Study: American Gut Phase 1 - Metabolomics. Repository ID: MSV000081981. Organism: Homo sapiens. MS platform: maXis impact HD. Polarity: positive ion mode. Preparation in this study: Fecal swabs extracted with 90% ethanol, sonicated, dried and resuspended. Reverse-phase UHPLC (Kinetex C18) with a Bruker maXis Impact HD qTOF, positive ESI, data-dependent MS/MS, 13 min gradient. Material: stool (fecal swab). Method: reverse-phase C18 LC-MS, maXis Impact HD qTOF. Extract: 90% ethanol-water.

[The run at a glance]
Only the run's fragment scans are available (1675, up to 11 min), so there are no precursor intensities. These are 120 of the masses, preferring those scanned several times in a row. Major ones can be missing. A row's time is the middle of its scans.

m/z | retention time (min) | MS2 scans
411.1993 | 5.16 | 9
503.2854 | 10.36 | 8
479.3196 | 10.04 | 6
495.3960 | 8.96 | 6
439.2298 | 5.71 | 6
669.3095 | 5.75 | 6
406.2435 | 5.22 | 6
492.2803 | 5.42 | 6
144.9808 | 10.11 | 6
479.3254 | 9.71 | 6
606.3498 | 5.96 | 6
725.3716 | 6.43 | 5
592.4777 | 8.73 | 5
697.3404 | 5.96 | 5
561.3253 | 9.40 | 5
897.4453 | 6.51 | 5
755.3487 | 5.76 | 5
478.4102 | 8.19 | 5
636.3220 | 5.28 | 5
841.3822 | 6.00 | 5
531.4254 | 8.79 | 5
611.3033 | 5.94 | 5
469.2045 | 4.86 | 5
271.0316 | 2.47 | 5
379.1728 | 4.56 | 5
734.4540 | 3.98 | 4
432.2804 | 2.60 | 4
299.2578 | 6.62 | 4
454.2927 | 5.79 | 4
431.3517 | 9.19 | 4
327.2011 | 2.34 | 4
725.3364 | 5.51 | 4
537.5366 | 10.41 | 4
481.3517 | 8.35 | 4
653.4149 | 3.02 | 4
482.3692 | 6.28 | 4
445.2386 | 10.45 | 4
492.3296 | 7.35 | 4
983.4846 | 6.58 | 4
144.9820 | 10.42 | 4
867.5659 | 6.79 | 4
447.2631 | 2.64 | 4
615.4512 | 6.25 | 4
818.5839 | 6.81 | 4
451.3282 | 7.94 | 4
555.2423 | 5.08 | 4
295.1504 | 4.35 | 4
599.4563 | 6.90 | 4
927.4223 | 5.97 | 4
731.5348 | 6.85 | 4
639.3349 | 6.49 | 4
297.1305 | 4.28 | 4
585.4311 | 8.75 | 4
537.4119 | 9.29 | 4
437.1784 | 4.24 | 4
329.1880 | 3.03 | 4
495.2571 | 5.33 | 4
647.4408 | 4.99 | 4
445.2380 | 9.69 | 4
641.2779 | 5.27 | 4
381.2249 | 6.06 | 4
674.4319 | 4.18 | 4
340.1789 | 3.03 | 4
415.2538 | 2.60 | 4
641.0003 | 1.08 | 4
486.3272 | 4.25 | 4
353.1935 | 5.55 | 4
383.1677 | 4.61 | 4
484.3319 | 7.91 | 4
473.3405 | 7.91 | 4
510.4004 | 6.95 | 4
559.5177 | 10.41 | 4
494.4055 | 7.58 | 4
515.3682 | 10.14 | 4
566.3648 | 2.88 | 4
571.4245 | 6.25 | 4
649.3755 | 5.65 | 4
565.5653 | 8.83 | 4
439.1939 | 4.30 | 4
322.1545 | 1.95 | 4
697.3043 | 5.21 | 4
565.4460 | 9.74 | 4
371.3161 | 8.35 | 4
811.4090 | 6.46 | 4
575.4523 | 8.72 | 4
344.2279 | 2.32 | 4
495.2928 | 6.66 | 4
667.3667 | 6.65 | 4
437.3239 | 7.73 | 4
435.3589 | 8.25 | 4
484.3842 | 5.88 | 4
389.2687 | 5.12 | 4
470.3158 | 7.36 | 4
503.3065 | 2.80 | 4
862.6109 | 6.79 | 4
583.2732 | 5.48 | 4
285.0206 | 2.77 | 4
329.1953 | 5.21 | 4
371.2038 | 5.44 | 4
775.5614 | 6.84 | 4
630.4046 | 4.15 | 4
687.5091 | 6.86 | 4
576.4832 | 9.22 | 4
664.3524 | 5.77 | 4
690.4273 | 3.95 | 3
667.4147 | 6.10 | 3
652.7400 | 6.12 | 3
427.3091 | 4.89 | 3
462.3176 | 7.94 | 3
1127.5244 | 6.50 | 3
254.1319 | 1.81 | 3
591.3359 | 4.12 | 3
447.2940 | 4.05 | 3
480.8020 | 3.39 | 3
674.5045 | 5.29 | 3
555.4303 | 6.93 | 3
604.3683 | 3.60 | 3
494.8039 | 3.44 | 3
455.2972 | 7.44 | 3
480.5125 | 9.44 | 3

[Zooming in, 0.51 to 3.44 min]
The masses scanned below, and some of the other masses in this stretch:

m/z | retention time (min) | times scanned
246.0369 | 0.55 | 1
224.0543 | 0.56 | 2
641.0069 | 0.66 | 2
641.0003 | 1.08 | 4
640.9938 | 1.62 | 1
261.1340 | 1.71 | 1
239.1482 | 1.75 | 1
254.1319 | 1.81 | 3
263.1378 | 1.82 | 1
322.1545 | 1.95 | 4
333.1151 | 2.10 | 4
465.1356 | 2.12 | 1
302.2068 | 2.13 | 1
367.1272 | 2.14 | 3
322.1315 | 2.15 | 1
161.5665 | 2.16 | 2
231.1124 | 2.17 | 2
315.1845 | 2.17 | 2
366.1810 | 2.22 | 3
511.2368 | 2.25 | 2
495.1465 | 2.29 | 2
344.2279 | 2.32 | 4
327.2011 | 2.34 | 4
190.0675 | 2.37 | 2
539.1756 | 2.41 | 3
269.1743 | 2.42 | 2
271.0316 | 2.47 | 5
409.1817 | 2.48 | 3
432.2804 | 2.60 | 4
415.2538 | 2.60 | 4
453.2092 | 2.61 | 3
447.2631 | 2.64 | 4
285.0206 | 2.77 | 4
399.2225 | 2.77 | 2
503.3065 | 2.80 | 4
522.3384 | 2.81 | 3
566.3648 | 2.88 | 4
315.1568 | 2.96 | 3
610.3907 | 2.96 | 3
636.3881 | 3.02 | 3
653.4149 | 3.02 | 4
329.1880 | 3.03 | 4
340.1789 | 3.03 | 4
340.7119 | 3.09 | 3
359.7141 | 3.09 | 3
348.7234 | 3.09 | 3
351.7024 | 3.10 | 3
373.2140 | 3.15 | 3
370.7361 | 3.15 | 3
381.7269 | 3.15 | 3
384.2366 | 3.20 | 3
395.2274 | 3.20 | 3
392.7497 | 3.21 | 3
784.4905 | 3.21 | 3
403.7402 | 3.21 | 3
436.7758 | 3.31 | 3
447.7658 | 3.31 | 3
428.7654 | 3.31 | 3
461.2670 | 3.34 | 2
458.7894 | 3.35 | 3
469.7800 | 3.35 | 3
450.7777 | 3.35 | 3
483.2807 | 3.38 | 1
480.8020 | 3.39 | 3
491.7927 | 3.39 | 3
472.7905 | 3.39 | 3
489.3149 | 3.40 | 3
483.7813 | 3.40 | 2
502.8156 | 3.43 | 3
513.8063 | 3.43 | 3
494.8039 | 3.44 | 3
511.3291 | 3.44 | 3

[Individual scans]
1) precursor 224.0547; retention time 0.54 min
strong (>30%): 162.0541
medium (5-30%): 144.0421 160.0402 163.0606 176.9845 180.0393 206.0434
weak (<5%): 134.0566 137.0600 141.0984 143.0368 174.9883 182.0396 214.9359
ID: Ion C10H10NO5+, likely [M+H]+ of C10H9NO5; structure open. A better scan would help confirm this. (p = 0.91).
Candidates for C10H9NO5 [M+H]+, with the chance of each: 2,3-dihydro-3,5-dihydroxy-2-oxo-3-indoleacetic acid, O=C(O)CC1(O)C(=O)Nc2ccc(O)cc21 (32%) | 3-(2-carboxyethanimidoyl)-2-hydroxybenzoic acid, N=C(CC(=O)O)c1cccc(C(=O)O)c1O (3%) | none of these (65%)
Fragment ions: 162.0541 = C9H8NO2+ (CH2O3 lost) | 206.0434 = C10H8NO4+ (H2O lost)

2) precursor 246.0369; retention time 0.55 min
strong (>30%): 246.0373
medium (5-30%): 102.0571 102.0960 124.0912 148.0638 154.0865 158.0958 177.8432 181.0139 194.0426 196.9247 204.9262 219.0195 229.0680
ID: Appears at about the same time as scan 1, and together they fit one molecule, C10H9NO5, as [M+H]+ there and [M+Na]+ here. The ion is then C10H9NNaO5+.

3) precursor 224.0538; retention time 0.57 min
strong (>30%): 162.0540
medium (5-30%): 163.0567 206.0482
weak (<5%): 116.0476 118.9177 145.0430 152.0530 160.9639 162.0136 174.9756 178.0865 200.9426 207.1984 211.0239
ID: Ion C10H10NO5+, likely [M+H]+ of C10H9NO5; structure open. A better scan would help confirm this. (p = 0.82).
Candidates for C10H9NO5 [M+H]+, with the chance of each: 2,3-dihydro-3,5-dihydroxy-2-oxo-3-indoleacetic acid, O=C(O)CC1(O)C(=O)Nc2ccc(O)cc21 (29%) | 3-(2-carboxyethanimidoyl)-2-hydroxybenzoic acid, N=C(CC(=O)O)c1cccc(C(=O)O)c1O (3%) | none of these (68%)
Fragment ions: 162.0540 = C9H8NO2+ (CH2O3 lost)

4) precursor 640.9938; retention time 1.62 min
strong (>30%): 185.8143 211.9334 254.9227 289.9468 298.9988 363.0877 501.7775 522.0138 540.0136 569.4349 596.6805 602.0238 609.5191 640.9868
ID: Reads as inorganic or metal-containing ion. (p = 0.65)

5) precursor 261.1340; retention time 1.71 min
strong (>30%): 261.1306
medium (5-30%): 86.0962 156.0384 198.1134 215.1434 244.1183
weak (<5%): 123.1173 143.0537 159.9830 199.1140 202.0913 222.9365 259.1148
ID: Small ions: 123.1173 C9H15+, 86.0962 C5H12N+.

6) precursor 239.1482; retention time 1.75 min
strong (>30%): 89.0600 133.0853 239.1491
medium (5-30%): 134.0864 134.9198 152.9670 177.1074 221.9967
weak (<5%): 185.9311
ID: Likely pentaethylene glycol, OCCOCCOCCOCCOCCO (C10H22O6, [M+H]+). (p = 0.74).
Candidates for C10H22O6 [M+H]+, with the chance of each: pentaethylene glycol, OCCOCCOCCOCCOCCO (74%) | none of these (26%)
Fragment ions: 89.0600 = C4H9O2+ from *CCOCCO | 239.1491 = C10H23O6+ (precursor)

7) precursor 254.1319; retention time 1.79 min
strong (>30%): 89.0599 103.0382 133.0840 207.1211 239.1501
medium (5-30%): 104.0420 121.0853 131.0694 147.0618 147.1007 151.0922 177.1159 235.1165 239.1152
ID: Small ions: 103.0382 C4H7O3+.

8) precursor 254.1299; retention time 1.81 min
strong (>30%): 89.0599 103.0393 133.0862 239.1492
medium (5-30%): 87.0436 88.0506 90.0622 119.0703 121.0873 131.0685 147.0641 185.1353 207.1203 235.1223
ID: Not annotated.

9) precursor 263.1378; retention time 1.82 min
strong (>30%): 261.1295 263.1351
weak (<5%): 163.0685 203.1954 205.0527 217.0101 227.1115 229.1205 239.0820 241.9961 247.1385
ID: Tentative composition C12H20N2NaO3+. This ion alone may not settle the call.

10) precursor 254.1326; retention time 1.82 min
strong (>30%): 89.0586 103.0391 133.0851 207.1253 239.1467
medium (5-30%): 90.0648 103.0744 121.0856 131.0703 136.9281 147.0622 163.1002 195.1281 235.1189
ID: Small ions: 121.0856 C5H13O3+, 89.0586 C4H9O2+.

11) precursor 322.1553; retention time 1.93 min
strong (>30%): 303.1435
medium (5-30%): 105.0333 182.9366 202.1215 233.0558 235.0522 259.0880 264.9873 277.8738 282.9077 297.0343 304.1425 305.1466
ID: Tentative composition C19H20N3O2+. A better scan would help confirm this.

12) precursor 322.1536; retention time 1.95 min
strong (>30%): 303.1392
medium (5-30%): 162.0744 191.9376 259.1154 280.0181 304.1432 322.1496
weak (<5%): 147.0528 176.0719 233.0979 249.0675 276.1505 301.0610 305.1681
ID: Tentative composition C19H20N3O2+. A better scan would help confirm this.

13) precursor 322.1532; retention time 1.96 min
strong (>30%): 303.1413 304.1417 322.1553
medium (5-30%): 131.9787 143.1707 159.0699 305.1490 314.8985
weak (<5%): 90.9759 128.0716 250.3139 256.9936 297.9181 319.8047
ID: Tentative composition C19H20N3O2+. A better scan would help confirm this.

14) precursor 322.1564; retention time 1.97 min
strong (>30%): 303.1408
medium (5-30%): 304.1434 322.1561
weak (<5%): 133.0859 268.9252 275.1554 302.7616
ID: Tentative composition C19H20N3O2+. A better scan would help confirm this.

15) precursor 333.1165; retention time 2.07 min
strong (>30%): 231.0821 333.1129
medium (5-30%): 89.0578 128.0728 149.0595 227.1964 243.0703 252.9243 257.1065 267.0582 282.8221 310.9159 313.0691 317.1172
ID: Tentative composition C12H22NaO9+. A better scan would help confirm this.

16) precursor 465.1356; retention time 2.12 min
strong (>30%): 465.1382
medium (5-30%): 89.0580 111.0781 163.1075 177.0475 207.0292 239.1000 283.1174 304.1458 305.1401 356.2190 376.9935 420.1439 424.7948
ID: Tentative composition C20H26NaO11+. A better scan would help confirm this.

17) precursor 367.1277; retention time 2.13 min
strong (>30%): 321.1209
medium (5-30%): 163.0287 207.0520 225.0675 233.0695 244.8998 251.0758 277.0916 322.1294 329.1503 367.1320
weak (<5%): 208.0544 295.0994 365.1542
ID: Tentative composition C20H19N2O5+. A better scan would help confirm this. (p = 0.79).
Fragment ions: 207.0520 = C10H9NO4+• | 233.0695 = C15H9N2O+ | 321.1209 = C19H17N2O3+ (CH2O2 lost) | 322.1294 = C19H18N2O3+• | 367.1320 = C20H19N2O5+ (precursor)

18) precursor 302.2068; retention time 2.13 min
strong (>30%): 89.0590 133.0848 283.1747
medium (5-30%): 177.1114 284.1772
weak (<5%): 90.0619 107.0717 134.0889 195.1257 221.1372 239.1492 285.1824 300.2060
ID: Likely magnesium adduct ion: MgC16H31O2Na+. (p = 0.53)

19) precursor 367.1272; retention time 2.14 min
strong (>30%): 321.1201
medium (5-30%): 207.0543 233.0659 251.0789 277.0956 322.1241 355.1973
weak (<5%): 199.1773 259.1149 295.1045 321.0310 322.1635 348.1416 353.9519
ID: Ion C18H18F3N2O3+, likely [M+H]+ of C18H17F3N2O3; structure open. A better scan would help confirm this. (p = 0.80).
Candidates for C18H17F3N2O3 [M+H]+, with the chance of each: Ridogrel, O=C(O)CCCCON=C(c1cccnc1)c1cccc(C(F)(F)F)c1 (25%) | none of these (75%)
Fragment ions: 233.0659 = C10H10F3NO2+• | 251.0789 = C13H10F3N2+ | 277.0956 = C15H12F3N2+ (C3H6O3 lost) | 321.1201 = C17H16F3N2O+ (CH2O2 lost)

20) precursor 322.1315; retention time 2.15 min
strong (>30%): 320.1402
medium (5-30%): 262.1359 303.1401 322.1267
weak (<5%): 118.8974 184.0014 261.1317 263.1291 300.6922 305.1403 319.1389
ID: Tentative composition C17H16N5O2+. A better scan would help confirm this. Some main peaks are unassigned, so the spectrum may be mixed.

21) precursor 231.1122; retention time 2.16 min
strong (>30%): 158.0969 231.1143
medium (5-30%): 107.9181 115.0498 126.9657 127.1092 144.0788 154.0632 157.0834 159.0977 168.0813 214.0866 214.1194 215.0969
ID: [M+H]+ of C13H14N2O2; best candidate, uncertain: Tetrahydroharman-3-carboxylic acid, CC1NC(C(=O)O)Cc2c1[nH]c1ccccc21. (p = 0.68). Likely class: Harmala alkaloids. A better scan would help confirm this.
Candidates for C13H14N2O2 [M+H]+, with the chance of each: Tetrahydroharman-3-carboxylic acid, CC1NC(C(=O)O)Cc2c1[nH]c1ccccc21 (68%) | CC1c2c([nH]c3ccccc23)CNC1C(=O)O (3%) | none of these (29%)
Fragment ions: 115.0498 = C4H7N2O2+ | 158.0969 = C11H12N+ (C2H3NO2 lost) | 168.0813 = C12H10N+ (CH5NO2 lost) | 214.0866 = C13H12NO2+ (NH3 lost) | 231.1143 = C13H15N2O2+ (precursor)

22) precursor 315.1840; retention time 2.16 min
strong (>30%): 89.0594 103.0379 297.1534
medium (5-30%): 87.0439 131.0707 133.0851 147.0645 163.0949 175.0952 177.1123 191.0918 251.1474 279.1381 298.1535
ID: Likely magnesium adduct ion: MgC15H31O3S+. (p = 0.50)

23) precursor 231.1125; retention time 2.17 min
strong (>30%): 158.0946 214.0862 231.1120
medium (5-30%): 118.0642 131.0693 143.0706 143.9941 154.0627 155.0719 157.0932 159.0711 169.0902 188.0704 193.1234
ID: Ion C13H15N2O2+, likely [M+H]+ of C13H14N2O2; structure open.

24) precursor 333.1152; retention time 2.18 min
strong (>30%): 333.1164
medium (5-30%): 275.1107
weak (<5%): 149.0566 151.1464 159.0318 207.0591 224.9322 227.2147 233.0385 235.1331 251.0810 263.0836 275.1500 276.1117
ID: Tentative composition C12H22NaO9+. A better scan would help confirm this.

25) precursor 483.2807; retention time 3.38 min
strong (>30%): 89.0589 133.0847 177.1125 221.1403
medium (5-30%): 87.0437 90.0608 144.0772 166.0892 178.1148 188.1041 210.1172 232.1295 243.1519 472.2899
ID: Tentative composition C22H43O11+. This ion alone may not settle the call. (p = 0.57).
Fragment ions: 87.0437 = C4H7O2+ | 89.0589 = C4H9O2+

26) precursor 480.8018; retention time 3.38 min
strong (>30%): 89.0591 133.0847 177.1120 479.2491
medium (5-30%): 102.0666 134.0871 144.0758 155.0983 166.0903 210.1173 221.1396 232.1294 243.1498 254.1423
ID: Small ions: 144.0758 C5H10N3O2+, 89.0591 C4H9O2+.

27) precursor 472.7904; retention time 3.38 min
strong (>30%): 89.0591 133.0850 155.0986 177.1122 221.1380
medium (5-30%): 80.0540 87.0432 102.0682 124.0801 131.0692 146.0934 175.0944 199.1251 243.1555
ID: Small ions: 89.0591 C4H9O2+, 87.0432 C4H7O2+.

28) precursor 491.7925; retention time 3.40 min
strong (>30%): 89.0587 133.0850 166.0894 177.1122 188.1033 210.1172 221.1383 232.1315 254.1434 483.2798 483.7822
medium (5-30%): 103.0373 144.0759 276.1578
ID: Small ions: 144.0759 C5H10N3O2+, 89.0587 C4H9O2+.

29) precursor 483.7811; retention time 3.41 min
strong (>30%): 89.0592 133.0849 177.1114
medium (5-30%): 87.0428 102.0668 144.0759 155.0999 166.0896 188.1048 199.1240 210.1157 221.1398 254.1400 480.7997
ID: Small ions: 144.0759 C5H10N3O2+, 89.0592 C4H9O2+.

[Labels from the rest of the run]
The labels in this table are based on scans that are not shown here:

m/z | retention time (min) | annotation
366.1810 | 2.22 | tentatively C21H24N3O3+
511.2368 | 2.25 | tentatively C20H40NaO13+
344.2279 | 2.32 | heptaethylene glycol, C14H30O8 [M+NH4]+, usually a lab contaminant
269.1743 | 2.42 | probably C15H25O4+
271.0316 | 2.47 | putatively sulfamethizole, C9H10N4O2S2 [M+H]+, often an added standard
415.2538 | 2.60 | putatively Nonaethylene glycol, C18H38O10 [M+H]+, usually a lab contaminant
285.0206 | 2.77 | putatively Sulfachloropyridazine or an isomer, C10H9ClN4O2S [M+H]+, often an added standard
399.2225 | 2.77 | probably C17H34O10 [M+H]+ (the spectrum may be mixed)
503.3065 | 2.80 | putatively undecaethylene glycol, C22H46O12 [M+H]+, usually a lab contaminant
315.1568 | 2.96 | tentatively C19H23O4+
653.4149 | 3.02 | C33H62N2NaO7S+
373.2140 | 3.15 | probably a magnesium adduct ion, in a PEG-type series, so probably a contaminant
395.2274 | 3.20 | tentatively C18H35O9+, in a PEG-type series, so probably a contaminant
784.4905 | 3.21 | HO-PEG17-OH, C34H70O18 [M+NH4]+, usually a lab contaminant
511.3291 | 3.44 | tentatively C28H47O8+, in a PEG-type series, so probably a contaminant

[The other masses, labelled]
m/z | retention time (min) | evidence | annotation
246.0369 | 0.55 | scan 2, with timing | probably [M+Na]+ of the molecule that gives 224.0543 (C10H9NO5)
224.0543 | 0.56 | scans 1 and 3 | probably C10H9NO5 [M+H]+
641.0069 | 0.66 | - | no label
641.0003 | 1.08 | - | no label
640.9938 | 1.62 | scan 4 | probably an inorganic or metal-containing ion
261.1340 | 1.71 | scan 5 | no label
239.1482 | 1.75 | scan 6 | likely pentaethylene glycol, C10H22O6 [M+H]+, usually a lab contaminant
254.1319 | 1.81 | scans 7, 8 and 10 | no label
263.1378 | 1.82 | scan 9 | tentatively C12H20N2NaO3+
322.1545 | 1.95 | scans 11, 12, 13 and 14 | tentatively C19H20N3O2+
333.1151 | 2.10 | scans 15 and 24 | tentatively C12H22NaO9+
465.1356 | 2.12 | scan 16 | tentatively C20H26NaO11+
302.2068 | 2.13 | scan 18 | probably a magnesium adduct ion
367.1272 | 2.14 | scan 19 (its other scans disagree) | probably C18H17F3N2O3 [M+H]+
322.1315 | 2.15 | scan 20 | tentatively C17H16N5O2+ (the spectrum may be mixed)
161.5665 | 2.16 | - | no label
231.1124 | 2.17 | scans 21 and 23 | tentatively Tetrahydroharman-3-carboxylic acid, C13H14N2O2 [M+H]+
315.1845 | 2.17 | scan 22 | probably a magnesium adduct ion
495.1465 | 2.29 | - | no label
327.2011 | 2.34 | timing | probably [M+H]+ of the molecule that gives 344.2279 (heptaethylene glycol), usually a lab contaminant
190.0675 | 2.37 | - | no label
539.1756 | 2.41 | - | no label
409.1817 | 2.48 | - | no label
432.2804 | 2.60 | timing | probably [M+NH4]+ of the molecule that gives 415.2538 (putatively Nonaethylene glycol), usually a lab contaminant
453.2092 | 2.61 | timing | probably [M+K]+ of the molecule that gives 415.2538 (putatively Nonaethylene glycol), usually a lab contaminant
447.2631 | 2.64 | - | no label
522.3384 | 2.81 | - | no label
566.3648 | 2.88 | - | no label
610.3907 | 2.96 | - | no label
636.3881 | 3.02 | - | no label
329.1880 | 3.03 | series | likely a PEG-type polymer or detergent, one of a series 44.026 Da apart in neutral mass
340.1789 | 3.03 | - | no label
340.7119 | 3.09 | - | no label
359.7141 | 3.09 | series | likely a PEG-type polymer or detergent, one of a series 44.026 Da apart in neutral mass
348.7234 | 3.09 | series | likely a PEG-type polymer or detergent, one of a series 44.026 Da apart in neutral mass
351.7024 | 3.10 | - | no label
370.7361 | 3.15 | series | likely a PEG-type polymer or detergent, one of a series 44.026 Da apart in neutral mass
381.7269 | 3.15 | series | likely a PEG-type polymer or detergent, one of a series 44.026 Da apart in neutral mass
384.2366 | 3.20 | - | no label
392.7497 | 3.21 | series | likely a PEG-type polymer or detergent, one of a series 44.026 Da apart in neutral mass
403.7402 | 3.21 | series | likely a PEG-type polymer or detergent, one of a series 44.026 Da apart in neutral mass
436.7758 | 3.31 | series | likely a PEG-type polymer or detergent, one of a series 44.026 Da apart in neutral mass
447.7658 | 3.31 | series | likely a PEG-type polymer or detergent, one of a series 44.026 Da apart in neutral mass
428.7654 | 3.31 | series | likely a PEG-type polymer or detergent, one of a series 44.026 Da apart in neutral mass
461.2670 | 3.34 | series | likely a PEG-type polymer or detergent, one of a series 44.026 Da apart in neutral mass
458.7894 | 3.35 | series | likely a PEG-type polymer or detergent, one of a series 44.026 Da apart in neutral mass
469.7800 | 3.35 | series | likely a PEG-type polymer or detergent, one of a series 44.026 Da apart in neutral mass
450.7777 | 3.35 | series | likely a PEG-type polymer or detergent, one of a series 44.026 Da apart in neutral mass
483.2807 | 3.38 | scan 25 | tentatively C22H43O11+, in a PEG-type series, so probably a contaminant
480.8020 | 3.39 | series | likely a PEG-type polymer or detergent, one of a series 44.026 Da apart in neutral mass
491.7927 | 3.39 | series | likely a PEG-type polymer or detergent, one of a series 44.026 Da apart in neutral mass
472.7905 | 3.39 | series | likely a PEG-type polymer or detergent, one of a series 44.026 Da apart in neutral mass
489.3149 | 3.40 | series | likely a PEG-type polymer or detergent, one of a series 44.026 Da apart in neutral mass
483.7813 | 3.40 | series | likely a PEG-type polymer or detergent, one of a series 44.026 Da apart in neutral mass
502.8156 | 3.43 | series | likely a PEG-type polymer or detergent, one of a series 44.026 Da apart in neutral mass
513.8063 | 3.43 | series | likely a PEG-type polymer or detergent, one of a series 44.026 Da apart in neutral mass
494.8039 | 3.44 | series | likely a PEG-type polymer or detergent, one of a series 44.026 Da apart in neutral mass

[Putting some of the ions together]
- At 0.56 min, 2 masses probably come from one molecule, C10H9NO5: 224.0543 [M+H]+ and 246.0369 [M+Na]+.
- At 2.32 min, 2 masses probably come from one molecule, heptaethylene glycol (C14H30O8), usually a lab contaminant: 344.2279 [M+NH4]+ and 327.2011 [M+H]+.
- At 2.60 min, 3 masses probably come from one molecule, putatively Nonaethylene glycol (C18H38O10), usually a lab contaminant: 415.2538 [M+H]+, 432.2804 [M+NH4]+ and 453.2092 [M+K]+.